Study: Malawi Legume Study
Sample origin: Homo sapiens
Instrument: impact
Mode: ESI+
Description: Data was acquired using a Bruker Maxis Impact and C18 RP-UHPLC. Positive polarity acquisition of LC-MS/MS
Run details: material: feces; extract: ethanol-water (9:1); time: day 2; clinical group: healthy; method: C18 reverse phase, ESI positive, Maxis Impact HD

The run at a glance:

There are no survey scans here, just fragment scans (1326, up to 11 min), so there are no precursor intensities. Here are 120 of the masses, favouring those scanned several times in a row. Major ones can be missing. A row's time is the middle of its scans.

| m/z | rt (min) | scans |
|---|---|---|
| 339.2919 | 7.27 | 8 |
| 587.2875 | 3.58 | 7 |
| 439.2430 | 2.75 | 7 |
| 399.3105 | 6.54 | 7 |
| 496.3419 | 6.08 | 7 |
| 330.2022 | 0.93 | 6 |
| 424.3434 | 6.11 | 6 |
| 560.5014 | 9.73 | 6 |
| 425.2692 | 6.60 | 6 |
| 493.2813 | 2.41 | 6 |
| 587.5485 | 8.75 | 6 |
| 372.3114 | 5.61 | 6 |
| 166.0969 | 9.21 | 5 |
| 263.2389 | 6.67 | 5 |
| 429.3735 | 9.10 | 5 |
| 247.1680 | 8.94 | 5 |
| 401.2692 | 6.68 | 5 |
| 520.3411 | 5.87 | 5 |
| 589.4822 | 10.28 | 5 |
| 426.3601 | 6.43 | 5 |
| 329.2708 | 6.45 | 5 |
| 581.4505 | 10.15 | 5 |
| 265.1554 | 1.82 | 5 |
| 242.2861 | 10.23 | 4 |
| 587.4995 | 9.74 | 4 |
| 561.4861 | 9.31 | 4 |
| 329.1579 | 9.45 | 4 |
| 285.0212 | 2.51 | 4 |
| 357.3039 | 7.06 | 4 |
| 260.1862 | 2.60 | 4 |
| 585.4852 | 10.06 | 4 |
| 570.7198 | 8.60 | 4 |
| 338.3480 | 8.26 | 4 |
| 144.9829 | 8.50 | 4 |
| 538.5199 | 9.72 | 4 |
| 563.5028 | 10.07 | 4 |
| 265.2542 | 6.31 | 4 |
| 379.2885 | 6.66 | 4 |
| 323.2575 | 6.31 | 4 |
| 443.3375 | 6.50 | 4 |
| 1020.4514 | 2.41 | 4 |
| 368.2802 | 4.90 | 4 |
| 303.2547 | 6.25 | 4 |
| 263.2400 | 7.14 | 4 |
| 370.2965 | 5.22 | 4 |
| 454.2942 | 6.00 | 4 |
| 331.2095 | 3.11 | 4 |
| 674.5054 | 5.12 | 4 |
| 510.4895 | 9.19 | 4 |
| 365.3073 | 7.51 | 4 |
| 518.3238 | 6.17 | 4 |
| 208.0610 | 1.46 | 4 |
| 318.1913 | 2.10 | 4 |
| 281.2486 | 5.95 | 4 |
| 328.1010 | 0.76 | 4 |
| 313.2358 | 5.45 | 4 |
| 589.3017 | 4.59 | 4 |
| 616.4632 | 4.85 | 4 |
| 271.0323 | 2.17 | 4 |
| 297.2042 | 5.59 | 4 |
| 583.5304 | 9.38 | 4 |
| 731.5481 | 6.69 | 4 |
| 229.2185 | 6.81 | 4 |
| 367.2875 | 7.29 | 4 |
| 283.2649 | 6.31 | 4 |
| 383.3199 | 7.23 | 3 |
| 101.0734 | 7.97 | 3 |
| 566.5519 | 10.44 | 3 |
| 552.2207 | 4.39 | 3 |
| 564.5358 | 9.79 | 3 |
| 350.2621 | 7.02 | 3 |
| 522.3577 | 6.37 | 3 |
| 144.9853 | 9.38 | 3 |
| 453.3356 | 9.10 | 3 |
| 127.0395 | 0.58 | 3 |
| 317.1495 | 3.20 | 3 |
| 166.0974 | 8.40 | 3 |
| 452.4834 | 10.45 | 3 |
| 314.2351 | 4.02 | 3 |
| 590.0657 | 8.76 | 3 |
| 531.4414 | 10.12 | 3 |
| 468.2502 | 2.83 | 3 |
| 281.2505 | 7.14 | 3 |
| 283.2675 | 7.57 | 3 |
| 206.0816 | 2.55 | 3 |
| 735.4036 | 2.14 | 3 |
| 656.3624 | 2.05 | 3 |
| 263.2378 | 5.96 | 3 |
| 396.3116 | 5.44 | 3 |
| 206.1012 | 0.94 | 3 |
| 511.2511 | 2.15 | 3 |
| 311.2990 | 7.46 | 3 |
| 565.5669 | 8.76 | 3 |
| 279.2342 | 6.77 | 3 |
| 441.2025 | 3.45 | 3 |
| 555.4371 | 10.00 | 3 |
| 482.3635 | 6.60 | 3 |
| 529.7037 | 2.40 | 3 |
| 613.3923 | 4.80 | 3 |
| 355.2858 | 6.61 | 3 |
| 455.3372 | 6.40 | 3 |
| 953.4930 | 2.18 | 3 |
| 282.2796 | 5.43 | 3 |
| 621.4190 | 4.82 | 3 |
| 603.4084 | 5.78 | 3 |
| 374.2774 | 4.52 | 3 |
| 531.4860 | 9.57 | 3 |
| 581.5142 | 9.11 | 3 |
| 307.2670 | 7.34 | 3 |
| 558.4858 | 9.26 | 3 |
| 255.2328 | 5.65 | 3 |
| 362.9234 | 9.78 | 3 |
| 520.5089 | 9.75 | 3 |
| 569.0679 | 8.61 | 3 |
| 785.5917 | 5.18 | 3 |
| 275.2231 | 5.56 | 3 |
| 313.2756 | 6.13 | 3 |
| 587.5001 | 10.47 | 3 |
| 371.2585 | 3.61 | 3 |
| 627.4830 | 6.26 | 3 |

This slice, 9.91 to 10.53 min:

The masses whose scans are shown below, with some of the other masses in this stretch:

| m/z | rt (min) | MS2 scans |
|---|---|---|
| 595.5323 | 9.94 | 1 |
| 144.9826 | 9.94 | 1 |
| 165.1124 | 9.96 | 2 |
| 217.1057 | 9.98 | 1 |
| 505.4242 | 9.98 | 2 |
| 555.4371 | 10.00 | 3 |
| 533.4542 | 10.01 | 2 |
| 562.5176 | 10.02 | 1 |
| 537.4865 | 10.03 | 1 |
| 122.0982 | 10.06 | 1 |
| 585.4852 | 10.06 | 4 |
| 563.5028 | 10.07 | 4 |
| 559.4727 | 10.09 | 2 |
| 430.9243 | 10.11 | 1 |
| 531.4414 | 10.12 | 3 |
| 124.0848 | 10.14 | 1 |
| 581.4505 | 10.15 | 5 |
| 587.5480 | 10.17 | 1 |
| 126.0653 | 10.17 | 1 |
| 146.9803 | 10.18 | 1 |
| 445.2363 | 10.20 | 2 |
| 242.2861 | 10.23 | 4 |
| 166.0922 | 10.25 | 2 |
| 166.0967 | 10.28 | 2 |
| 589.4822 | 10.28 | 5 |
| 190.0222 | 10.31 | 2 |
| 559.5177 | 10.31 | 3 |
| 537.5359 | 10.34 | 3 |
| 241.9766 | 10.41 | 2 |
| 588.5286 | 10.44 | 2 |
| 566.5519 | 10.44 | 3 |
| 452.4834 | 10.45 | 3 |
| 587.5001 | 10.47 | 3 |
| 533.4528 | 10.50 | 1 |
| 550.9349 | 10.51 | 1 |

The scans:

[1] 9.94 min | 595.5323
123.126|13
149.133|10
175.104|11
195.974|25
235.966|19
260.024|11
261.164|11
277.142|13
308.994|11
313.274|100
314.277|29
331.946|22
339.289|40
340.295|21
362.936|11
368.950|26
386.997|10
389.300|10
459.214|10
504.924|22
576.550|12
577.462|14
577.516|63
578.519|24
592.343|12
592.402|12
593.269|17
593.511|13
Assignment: Fragment formulas: 577.516 C37H69O4+, 313.274 C19H37O3+. Ion formula probably C37H71O5+.

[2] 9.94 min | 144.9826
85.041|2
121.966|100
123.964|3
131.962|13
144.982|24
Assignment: Ion formula probably C5H2N2NaS+. A better scan would help confirm this. Some main peaks are unassigned, so the spectrum may be mixed.

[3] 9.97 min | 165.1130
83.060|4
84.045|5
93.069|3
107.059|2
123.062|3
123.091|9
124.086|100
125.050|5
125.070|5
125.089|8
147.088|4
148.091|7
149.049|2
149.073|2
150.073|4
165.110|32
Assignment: The ion is C8H13N4+. A better scan would help confirm this. Confidence 0.97.

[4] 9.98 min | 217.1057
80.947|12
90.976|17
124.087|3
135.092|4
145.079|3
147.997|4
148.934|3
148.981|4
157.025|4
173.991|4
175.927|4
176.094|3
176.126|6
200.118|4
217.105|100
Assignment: Likely inorganic or metal-containing ion. A better scan would help confirm this. Confidence 0.78.

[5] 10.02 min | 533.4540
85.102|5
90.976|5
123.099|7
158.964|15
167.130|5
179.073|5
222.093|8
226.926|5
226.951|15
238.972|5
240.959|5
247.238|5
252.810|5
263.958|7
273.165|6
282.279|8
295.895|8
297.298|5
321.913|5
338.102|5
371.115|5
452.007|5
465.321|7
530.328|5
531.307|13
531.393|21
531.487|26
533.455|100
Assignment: The ion is C32H62NaO4+. This ion alone may not settle the call.

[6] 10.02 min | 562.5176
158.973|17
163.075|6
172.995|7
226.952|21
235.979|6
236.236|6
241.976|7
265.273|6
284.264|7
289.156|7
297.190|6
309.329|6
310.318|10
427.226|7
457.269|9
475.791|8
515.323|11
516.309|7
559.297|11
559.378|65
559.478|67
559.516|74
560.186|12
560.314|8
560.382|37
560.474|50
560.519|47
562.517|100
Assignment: Ion formula probably C36H68NO3+. A better scan would help confirm this. Some main peaks are unassigned, so the spectrum may be mixed.

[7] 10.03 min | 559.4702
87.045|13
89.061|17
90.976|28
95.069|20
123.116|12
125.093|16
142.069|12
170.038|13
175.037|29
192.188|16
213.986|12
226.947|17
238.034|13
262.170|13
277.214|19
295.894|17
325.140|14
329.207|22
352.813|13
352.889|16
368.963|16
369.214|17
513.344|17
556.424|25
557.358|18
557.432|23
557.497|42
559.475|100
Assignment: Ion formula probably C36H63O4+. A better scan would help confirm this.

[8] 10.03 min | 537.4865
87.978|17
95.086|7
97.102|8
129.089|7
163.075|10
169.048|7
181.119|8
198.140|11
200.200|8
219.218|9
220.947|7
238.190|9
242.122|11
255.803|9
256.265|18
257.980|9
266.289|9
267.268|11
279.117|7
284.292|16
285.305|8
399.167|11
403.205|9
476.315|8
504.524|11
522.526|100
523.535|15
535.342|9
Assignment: Ion formula probably C34H65O4+. A better scan would help confirm this. Some main peaks are unassigned, so the spectrum may be mixed.

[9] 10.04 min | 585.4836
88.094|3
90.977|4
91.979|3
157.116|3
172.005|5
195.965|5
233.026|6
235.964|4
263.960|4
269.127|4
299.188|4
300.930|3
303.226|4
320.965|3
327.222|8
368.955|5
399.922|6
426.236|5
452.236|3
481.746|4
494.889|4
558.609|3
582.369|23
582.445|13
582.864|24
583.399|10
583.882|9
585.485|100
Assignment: Ion formula probably C36H66NaO4+. A better scan would help confirm this.

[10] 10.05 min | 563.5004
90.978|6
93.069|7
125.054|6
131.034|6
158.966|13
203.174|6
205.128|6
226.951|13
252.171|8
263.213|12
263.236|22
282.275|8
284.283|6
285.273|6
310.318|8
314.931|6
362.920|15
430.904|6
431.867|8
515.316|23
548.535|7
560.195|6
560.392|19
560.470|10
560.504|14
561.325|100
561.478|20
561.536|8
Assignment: Ion formula probably C36H67O4+. A better scan would help confirm this. Some main peaks are unassigned, so the spectrum may be mixed.

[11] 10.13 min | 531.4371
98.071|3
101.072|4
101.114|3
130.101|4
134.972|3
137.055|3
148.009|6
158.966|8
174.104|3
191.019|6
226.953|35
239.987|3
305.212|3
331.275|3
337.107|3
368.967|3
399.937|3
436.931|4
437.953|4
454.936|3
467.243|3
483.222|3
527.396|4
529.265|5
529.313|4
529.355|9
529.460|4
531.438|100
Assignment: Ion formula probably C32H60NaO4+. This ion alone may not settle the call.

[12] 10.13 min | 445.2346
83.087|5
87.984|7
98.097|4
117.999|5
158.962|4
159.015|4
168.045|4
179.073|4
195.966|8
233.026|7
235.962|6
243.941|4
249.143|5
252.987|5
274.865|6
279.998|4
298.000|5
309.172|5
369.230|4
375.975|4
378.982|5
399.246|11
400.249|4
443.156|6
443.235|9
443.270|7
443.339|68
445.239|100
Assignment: Low-mass fragments fit 98.097 C6H12N+, 83.087 C6H11+.

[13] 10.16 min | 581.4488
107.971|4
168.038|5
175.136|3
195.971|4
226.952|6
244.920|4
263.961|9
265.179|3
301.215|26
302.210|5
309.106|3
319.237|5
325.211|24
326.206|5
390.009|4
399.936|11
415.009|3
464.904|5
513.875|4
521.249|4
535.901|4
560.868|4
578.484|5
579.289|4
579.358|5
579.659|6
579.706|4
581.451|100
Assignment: Ion formula probably C36H62NaO4+. A better scan would help confirm this.

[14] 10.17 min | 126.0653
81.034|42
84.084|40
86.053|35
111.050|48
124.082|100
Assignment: Ion formula probably C5H8N3O+. A better scan would help confirm this.

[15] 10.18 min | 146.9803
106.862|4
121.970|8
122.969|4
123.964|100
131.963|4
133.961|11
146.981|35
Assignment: Likely inorganic or metal-containing ion. Confidence 0.80.

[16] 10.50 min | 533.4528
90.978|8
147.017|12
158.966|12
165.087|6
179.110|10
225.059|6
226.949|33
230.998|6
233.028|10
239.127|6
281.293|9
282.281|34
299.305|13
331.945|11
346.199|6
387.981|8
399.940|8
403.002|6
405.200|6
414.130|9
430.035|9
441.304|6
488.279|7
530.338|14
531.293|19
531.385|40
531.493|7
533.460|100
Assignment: Ion formula probably C29H61N2O6+. A better scan would help confirm this.

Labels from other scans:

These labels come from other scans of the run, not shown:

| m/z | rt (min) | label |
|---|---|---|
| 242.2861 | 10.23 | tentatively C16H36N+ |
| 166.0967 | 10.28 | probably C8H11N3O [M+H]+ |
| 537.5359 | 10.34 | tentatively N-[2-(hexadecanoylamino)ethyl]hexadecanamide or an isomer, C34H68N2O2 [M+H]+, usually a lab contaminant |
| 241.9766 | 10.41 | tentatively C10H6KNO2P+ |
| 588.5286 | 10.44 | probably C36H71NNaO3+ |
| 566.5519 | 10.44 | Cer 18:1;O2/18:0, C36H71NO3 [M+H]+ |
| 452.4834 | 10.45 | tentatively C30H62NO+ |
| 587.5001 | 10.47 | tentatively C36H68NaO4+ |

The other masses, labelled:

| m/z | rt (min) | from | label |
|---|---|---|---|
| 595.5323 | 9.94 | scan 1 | tentatively C37H71O5+ |
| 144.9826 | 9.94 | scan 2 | tentatively C5H2N2NaS+ (the spectrum may be mixed) |
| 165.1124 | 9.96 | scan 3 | probably C8H13N4+ |
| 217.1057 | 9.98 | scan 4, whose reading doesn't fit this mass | no label |
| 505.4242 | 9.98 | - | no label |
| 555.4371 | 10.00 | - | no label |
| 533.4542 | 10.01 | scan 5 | probably C32H62NaO4+ |
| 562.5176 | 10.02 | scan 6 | tentatively C36H68NO3+ (the spectrum may be mixed) |
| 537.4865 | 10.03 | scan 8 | tentatively C34H65O4+ (the spectrum may be mixed) |
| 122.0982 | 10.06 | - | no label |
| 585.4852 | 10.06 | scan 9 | tentatively C36H66NaO4+ |
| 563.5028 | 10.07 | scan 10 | tentatively C36H67O4+ (the spectrum may be mixed) |
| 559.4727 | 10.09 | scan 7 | tentatively C36H63O4+ |
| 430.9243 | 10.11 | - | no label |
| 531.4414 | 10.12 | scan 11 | tentatively C32H60NaO4+ |
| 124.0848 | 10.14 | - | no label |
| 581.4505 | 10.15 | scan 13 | tentatively C36H62NaO4+ |
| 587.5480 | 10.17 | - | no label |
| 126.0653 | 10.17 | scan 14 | tentatively C5H8N3O+ |
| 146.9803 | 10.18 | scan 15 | probably an inorganic or metal-containing ion |
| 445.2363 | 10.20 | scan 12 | no label |
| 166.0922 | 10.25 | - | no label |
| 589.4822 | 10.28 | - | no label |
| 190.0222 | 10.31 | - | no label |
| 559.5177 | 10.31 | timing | probably [M+Na]+ of the molecule that gives 537.5359 (tentatively N-[2-(hexadecanoylamino)ethyl]hexadecanamide or an isomer), usually a lab contaminant |
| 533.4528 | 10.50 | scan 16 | tentatively C29H61N2O6+ |
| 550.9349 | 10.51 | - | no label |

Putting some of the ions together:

- At 10.34 min, 2 masses probably come from one molecule, tentatively N-[2-(hexadecanoylamino)ethyl]hexadecanamide or an isomer (C34H68N2O2), usually a lab contaminant: 537.5359 [M+H]+ and 559.5177 [M+Na]+.